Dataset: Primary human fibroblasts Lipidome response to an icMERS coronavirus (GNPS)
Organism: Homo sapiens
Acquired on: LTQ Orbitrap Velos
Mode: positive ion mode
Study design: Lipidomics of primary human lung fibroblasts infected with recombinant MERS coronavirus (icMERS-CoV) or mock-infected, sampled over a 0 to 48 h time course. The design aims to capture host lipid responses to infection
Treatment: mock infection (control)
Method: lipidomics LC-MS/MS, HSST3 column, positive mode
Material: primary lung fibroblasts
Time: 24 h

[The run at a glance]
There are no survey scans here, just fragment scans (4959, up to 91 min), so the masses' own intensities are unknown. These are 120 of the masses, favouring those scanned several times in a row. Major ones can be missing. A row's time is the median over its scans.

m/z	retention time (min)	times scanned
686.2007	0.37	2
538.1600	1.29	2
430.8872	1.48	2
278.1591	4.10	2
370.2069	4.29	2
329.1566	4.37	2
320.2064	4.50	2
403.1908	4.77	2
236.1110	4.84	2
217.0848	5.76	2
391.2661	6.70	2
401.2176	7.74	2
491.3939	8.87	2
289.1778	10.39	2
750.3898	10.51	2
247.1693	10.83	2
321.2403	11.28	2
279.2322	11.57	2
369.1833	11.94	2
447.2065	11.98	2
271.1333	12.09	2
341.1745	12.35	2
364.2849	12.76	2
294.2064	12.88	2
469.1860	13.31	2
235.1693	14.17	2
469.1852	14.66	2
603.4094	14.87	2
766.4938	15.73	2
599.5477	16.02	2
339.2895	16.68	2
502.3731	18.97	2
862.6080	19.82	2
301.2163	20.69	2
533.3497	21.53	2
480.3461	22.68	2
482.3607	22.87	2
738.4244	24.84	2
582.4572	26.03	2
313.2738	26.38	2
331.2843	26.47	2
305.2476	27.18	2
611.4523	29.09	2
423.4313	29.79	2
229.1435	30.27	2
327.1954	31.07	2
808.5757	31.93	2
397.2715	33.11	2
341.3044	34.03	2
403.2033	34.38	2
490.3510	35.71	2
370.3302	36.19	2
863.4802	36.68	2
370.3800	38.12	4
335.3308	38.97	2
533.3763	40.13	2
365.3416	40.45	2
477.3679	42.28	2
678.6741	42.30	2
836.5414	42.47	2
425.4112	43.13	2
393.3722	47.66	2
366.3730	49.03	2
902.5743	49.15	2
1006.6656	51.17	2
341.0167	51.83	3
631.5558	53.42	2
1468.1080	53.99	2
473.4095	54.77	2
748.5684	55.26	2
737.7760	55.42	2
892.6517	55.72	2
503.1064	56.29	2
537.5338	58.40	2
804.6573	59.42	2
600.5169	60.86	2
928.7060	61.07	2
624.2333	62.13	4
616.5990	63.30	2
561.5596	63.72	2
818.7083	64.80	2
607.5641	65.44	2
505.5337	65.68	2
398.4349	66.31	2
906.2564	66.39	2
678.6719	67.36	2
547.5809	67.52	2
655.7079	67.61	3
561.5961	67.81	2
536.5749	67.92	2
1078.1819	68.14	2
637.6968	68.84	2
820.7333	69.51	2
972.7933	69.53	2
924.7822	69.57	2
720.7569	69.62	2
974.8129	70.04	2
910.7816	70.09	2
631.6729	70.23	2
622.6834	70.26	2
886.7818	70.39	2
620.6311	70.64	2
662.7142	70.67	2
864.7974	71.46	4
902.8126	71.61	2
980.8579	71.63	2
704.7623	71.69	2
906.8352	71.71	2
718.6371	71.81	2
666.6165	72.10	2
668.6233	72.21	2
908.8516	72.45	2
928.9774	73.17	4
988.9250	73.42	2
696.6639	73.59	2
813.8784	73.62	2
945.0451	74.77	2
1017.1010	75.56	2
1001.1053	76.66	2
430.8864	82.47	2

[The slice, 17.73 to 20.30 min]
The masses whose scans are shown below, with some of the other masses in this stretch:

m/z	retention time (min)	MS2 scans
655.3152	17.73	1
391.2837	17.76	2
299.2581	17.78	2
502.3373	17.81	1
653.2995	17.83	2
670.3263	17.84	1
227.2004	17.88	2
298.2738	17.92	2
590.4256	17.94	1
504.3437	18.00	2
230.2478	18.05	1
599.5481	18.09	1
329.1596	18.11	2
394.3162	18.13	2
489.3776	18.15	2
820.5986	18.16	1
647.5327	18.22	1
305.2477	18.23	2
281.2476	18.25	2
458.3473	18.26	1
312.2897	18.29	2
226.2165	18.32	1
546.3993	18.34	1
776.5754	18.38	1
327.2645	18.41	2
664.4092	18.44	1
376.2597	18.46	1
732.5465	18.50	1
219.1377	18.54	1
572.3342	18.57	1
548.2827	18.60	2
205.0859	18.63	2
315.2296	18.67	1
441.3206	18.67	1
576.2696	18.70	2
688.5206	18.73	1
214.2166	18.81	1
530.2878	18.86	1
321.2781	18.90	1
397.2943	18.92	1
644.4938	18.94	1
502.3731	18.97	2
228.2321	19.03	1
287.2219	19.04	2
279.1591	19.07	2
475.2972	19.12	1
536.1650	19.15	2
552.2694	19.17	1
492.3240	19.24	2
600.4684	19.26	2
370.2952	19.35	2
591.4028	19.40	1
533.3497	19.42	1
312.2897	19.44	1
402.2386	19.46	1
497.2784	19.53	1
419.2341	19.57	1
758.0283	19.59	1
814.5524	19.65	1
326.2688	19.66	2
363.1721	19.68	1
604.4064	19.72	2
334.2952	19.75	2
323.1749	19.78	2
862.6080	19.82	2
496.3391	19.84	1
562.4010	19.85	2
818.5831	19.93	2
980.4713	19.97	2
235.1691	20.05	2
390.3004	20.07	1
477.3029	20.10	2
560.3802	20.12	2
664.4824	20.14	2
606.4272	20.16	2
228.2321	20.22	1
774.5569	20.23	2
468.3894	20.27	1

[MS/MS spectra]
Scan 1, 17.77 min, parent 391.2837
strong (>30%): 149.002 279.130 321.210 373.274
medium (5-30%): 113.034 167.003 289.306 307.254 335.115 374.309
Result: Tentative composition C24H39O4+. Some main peaks are unassigned, so the spectrum may be mixed.

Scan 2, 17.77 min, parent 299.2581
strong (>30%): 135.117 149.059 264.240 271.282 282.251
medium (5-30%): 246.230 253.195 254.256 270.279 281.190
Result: Not annotated.

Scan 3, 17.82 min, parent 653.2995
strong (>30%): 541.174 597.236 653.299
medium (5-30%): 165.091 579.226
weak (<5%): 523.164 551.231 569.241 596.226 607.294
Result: Candidate ion formulas, none certain: C29H49O16+ 0.72; C30H45N4O12+ 0.09. Top candidate: [M+H]+ of C29H48O16. Under C29H49O16+: assigned ions: 597.236 C25H41O16+, 579.226 C25H39O15+, 551.231 C24H39O14+, 541.174 C21H33O16+, 523.164 C21H31O15+, 165.091 C10H13O2+. Losses from the precursor: C4H8 to 597.236.

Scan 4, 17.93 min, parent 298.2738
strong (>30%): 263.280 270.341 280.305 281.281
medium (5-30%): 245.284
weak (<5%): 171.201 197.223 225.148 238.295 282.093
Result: Composition C18H36NO2+; not identified further. A better scan would help confirm this. Some main peaks are unassigned, so the spectrum may be mixed.

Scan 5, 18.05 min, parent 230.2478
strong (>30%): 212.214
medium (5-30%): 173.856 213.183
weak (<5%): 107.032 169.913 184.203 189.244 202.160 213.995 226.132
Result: Composition C14H32NO+; not identified further.

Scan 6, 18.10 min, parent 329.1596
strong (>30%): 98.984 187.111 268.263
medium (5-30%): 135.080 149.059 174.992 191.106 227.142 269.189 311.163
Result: Tentative composition C16H25O7+. This spectrum alone may not be enough to confirm it.

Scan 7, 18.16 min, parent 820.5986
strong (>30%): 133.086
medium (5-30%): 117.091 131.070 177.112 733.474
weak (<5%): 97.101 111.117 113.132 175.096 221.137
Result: Assigned ions: 177.112 C8H17O4+, 133.086 C6H13O3+, 131.070 C6H11O3+, 117.091 C6H13O2+. C40H86NO15+; most likely C40H82O15 as [M+NH4]+. No structure assigned. Class: Organooxygen compounds.
Structure candidates for C40H82O15 [M+NH4]+, most likely first: 0.45 CCCCCCCCCCCCOCCOCCOCCOCCOCCOCCOCCOCCOCCOCCOCCOCCOCCOCCO; 0.55 not listed

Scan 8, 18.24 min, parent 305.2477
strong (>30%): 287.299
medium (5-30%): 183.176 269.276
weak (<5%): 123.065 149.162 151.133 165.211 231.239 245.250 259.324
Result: Composition C20H33O2+; not identified further. A better scan would help confirm this. Some main peaks are unassigned, so the spectrum may be mixed.

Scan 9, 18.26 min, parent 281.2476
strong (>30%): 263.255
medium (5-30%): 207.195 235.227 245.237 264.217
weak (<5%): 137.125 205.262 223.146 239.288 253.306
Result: Composition C18H33O2+; not identified further. A better scan would help confirm this. Some main peaks are unassigned, so the spectrum may be mixed.

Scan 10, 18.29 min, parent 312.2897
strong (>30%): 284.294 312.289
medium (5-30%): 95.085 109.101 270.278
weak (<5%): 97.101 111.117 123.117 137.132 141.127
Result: C19H38NO2+; most likely C19H37NO2 as [M+H]+. No structure assigned.
Structure candidates for C19H37NO2 [M+H]+, most likely first: 0.12 N-formyloctadecanamide, CCCCCCCCCCCCCCCCCC(=O)NC=O; 0.88 not listed

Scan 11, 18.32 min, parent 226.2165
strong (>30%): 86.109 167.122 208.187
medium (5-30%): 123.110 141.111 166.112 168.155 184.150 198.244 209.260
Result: Tentative composition C14H28NO+. A better scan would help confirm this. Some main peaks are unassigned, so the spectrum may be mixed.

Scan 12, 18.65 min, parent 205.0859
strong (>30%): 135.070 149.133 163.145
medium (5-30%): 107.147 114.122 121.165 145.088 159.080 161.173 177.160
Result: Composition C12H13O3+; not identified further. A better scan would help confirm this. Some main peaks are unassigned, so the spectrum may be mixed.

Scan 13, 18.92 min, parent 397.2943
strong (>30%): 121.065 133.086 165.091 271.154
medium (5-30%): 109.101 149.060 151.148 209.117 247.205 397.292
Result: Tentatively nonoxynol 4, CCCCCCCCCc1ccc(OCCOCCOCCOCCO)cc1 or a related isomer (C23H40O5, [M+H]+).

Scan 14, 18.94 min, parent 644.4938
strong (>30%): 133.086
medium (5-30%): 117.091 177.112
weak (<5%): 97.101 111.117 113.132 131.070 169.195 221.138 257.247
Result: Tentatively CCCCCCCCCCCCOCCOCCOCCOCCOCCOCCOCCOCCOCCOCCO or a related isomer (C32H66O11, [M+NH4]+). Class: Organooxygen compounds.
Structure candidates for C32H66O11 [M+NH4]+, most likely first: 0.40 CCCCCCCCCCCCOCCOCCOCCOCCOCCOCCOCCOCCOCCOCCO; 0.60 not listed

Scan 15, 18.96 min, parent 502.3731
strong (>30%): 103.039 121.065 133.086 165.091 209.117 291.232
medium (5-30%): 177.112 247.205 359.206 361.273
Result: Peaks explained: 209.117 C12H17O3+, 165.091 C10H13O2+, 121.065 C8H9O+, 103.039 C4H7O3+. Tentatively CCCCCCCCCc1ccc(OCCOCCOCCOCCOCCOCCO)cc1 or a related isomer (C27H48O7, [M+NH4]+).
Structure candidates for C27H48O7 [M+NH4]+, most likely first: 0.11 CCCCCCCCCc1ccc(OCCOCCOCCOCCOCCOCCO)cc1; 0.09 CCCCCCC(C)(C)c1ccc(OCCOCCOCCOCCOCCOCCO)cc1; 0.80 not listed

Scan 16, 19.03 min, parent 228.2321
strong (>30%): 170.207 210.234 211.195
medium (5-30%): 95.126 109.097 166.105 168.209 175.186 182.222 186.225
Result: Tentative composition C14H30NO+. A better scan would help confirm this.

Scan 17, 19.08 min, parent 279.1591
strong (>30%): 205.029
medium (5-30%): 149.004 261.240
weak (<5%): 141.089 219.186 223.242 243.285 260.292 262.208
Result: Composition C16H23O4+; not identified further. A better scan would help confirm this. Some main peaks are unassigned, so the spectrum may be mixed.

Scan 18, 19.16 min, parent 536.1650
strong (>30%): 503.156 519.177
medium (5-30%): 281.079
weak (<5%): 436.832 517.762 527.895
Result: Likely siloxane background ion. A better scan would help confirm this.

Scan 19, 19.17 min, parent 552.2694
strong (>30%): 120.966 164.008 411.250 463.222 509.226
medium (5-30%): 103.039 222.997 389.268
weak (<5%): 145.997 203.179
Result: C26H44NNaO8P+; most likely C26H44NO8P as [M+Na]+. No structure assigned. Class: Glycerophospholipids.
Structure candidates for C26H44NO8P [M+Na]+, most likely first: 0.14 CCCCCC=CCC=CCC=CCC=CCCCC(=O)OC(COC=O)COP(=O)(O)OCCN (in silico); 0.06 CCCCCC=CCC=CCC=CCC=CCCCC(=O)OCC(COP(=O)(O)OCCN)OC=O (in silico); 0.80 not listed

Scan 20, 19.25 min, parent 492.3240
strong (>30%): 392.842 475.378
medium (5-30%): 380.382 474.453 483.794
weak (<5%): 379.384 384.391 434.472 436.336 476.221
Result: Tentative composition C28H47NO4P+. A better scan would help confirm this. Some main peaks are unassigned, so the spectrum may be mixed.

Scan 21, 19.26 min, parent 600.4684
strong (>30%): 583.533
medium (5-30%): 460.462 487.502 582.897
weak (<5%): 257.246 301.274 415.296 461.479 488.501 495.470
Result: Composition C30H66NO10+; not identified further. A better scan would help confirm this. Some main peaks are unassigned, so the spectrum may be mixed.

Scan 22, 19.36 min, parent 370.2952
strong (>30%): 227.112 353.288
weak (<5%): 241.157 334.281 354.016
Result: Composition C21H40NO4+; not identified further. A better scan would help confirm this. Some main peaks are unassigned, so the spectrum may be mixed.

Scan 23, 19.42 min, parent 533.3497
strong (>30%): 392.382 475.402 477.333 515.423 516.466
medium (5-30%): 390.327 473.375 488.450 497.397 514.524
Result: Tentative composition C30H50N2O4P+. This ion alone may not settle the call. Some main peaks are unassigned, so the spectrum may be mixed.

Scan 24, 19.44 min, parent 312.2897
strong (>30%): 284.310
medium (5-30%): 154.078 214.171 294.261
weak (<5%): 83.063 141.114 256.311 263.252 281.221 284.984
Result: Tentative composition C19H38NO2+. A better scan would help confirm this. Some main peaks are unassigned, so the spectrum may be mixed.

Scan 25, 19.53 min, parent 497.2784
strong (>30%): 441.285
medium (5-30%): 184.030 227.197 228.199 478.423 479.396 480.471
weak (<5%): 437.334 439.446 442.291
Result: Tentative composition C28H43NaO4P+. This ion alone may not settle the call.

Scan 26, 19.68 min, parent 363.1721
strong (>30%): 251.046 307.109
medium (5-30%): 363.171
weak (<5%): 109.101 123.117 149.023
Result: Tentative composition C20H28O4P+. Class: Organic phosphoric acids and derivatives.
Structure candidates for C20H27O4P [M+H]+, most likely first: 0.23 bis(4-tert-butylphenyl) hydrogen phosphate, CC(C)(C)c1ccc(OP(=O)(O)Oc2ccc(C(C)(C)C)cc2)cc1; 0.08 bis(2-tert-butylphenyl) hydrogen phosphate, CC(C)(C)c1ccccc1OP(=O)(O)Oc1ccccc1C(C)(C)C; 0.69 not listed

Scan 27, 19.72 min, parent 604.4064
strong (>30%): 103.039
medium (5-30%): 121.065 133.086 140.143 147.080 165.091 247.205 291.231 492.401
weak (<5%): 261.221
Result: Composition C31H58NO10+; not identified further.

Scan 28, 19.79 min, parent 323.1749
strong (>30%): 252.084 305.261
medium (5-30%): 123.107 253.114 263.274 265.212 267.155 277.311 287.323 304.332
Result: Composition C20H23N2O2+; not identified further. A better scan would help confirm this.

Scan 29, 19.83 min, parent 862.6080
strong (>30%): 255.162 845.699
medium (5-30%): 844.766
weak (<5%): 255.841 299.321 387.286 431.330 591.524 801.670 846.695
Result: Tentative composition C42H88NO16+. A better scan would help confirm this. Some main peaks are unassigned, so the spectrum may be mixed.

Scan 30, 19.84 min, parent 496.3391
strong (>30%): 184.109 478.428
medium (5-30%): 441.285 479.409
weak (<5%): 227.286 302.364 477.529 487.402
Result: Tentative composition C24H51NO7P+. A better scan would help confirm this.

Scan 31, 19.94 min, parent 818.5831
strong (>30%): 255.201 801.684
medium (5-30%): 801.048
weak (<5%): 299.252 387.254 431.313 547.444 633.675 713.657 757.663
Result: Composition C40H84NO15+; not identified further. A better scan would help confirm this. Some main peaks are unassigned, so the spectrum may be mixed.

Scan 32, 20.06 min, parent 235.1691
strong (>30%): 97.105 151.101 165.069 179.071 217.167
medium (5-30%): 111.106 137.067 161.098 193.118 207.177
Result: Composition C15H23O2+; not identified further. A better scan would help confirm this. Some main peaks are unassigned, so the spectrum may be mixed.

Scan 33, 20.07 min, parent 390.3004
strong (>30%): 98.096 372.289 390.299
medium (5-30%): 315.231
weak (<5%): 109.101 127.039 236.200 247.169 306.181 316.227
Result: C24H40NO3+; most likely C24H39NO3 as [M+H]+. No structure assigned.

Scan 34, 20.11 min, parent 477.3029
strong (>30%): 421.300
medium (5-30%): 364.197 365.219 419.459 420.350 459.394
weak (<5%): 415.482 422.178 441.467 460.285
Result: Tentative composition C28H44O4P+. The selected precursor is its M+2 isotope peak.

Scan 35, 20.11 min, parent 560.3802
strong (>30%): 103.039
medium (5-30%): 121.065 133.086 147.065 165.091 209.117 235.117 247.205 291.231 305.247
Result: Fragments: 291.231 C19H31O2+, 247.205 C17H27O+, 165.091 C10H13O2+, 133.086 C6H13O3+, 121.065 C8H9O+, 103.039 C4H7O3+. Tentatively CCCCCCCCCc1ccc(OCCOCCOCCOCCOCCOCCOCC(=O)O)cc1 or a related isomer (C29H50O9, [M+NH4]+).
Structure candidates for C29H50O9 [M+NH4]+, most likely first: 0.10 CCCCCCCCCc1ccc(OCCOCCOCCOCCOCCOCCOCC(=O)O)cc1; 0.06 CCC(C)CCC(CC)c1ccc(OCCOCCOCCOCCOCCOCCOCC(=O)O)cc1; 0.84 not listed

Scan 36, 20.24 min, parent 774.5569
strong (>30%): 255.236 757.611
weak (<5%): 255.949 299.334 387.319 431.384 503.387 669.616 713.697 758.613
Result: Composition C38H80NO14+; not identified further. A better scan would help confirm this. Some main peaks are unassigned, so the spectrum may be mixed.

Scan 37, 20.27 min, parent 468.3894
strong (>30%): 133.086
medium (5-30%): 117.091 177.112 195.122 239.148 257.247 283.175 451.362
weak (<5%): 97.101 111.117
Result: Fragments: 451.362 C24H51O7+, 283.175 C12H27O7+, 257.247 C16H33O2+, 195.122 C8H19O5+. Tentatively Hexaethylene glycol monododecyl ether, CCCCCCCCCCCCOCCOCCOCCOCCOCCOCCO or a related isomer (C24H50O7, [M+NH4]+). Class: Organooxygen compounds.
Structure candidates for C24H50O7 [M+NH4]+, most likely first: 0.34 Hexaethylene glycol monododecyl ether, CCCCCCCCCCCCOCCOCCOCCOCCOCCOCCO; 0.66 not listed

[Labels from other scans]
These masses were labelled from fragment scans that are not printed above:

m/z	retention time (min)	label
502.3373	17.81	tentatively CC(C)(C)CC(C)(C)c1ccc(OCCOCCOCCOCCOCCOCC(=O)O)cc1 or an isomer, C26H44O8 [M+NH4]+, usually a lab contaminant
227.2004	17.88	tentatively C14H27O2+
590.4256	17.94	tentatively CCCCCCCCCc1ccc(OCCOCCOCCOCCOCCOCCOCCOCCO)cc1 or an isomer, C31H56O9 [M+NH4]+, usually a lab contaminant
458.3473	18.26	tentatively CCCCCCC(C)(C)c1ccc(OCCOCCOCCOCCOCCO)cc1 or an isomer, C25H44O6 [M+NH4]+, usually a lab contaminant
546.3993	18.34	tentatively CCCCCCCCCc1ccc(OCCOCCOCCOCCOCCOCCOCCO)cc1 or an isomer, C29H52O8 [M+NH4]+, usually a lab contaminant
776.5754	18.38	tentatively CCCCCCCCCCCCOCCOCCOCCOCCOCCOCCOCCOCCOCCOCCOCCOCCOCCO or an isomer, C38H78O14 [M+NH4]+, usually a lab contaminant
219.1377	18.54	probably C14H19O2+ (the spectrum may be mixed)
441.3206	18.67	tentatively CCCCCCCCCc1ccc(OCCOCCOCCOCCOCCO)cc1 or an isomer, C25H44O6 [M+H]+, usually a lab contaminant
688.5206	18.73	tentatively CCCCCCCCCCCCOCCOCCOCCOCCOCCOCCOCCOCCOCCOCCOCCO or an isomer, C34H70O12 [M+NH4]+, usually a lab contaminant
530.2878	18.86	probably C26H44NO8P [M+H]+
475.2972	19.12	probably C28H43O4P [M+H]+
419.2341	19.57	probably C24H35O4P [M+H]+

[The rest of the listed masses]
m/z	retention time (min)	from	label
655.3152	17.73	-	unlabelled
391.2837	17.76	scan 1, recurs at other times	tentatively C24H39O4+ (the spectrum may be mixed) (perhaps background, or a peak's tail)
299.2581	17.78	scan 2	unlabelled
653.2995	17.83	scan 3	unlabelled
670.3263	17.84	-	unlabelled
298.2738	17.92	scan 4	probably C18H36NO2+ (the spectrum may be mixed)
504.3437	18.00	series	probably an ethoxylated polymer, one of a series with steps of C2H4O
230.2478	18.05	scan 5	C14H32NO+
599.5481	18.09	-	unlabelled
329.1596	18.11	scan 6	tentatively C16H25O7+
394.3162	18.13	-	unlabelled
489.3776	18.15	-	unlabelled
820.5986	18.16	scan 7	probably C40H82O15 [M+NH4]+
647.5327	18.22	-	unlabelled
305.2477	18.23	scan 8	probably C20H33O2+ (the spectrum may be mixed)
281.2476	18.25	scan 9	probably C18H33O2+ (the spectrum may be mixed)
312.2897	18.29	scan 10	probably C19H37NO2 [M+H]+
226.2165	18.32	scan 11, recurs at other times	tentatively C14H28NO+ (the spectrum may be mixed) (perhaps background, or a peak's tail)
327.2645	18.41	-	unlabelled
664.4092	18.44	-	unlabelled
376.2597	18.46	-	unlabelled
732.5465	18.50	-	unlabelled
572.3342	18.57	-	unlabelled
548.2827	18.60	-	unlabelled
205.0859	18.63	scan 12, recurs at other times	probably C12H13O3+ (the spectrum may be mixed) (perhaps background, or a peak's tail)
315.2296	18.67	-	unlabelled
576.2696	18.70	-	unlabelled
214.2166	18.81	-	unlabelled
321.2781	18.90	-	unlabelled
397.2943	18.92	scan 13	tentatively nonoxynol 4 or an isomer, C23H40O5 [M+H]+, usually a lab contaminant
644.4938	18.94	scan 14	tentatively CCCCCCCCCCCCOCCOCCOCCOCCOCCOCCOCCOCCOCCOCCO or an isomer, C32H66O11 [M+NH4]+, usually a lab contaminant
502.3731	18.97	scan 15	tentatively CCCCCCCCCc1ccc(OCCOCCOCCOCCOCCOCCO)cc1 or an isomer, C27H48O7 [M+NH4]+, usually a lab contaminant
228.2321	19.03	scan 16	tentatively C14H30NO+
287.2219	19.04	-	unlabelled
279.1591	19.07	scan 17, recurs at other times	probably C16H23O4+ (the spectrum may be mixed) (perhaps background, or a peak's tail)
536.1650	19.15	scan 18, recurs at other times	probably a siloxane background ion (perhaps background, or a peak's tail)
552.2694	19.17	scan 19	probably C26H44NO8P [M+Na]+
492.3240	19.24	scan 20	tentatively C28H47NO4P+ (the spectrum may be mixed)
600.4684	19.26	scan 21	probably C30H66NO10+ (the spectrum may be mixed)
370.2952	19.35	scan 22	probably C21H40NO4+ (the spectrum may be mixed)
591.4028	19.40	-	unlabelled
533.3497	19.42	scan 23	tentatively C30H50N2O4P+ (the spectrum may be mixed)
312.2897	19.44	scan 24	tentatively C19H38NO2+ (the spectrum may be mixed)
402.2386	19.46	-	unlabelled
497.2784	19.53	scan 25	tentatively C28H43NaO4P+
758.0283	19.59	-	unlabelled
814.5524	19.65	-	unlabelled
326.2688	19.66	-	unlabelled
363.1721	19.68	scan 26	tentatively C20H28O4P+
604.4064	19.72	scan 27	C31H58NO10+
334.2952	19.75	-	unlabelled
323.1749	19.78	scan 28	probably C20H23N2O2+
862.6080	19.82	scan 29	tentatively C42H88NO16+ (the spectrum may be mixed)
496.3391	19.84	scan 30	tentatively C24H51NO7P+
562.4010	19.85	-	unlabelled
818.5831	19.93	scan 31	probably C40H84NO15+ (the spectrum may be mixed)
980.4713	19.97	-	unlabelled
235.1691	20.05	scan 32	probably C15H23O2+ (the spectrum may be mixed)
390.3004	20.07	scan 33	probably C24H39NO3 [M+H]+
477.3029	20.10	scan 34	perhaps an isotope peak of C28H44O4P+
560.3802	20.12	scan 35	tentatively CCCCCCCCCc1ccc(OCCOCCOCCOCCOCCOCCOCC(=O)O)cc1 or an isomer, C29H50O9 [M+NH4]+, usually a lab contaminant
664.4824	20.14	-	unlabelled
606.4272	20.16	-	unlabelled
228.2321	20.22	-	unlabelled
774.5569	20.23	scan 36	probably C38H80NO14+ (the spectrum may be mixed)
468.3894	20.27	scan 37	tentatively Hexaethylene glycol monododecyl ether or an isomer, C24H50O7 [M+NH4]+, usually a lab contaminant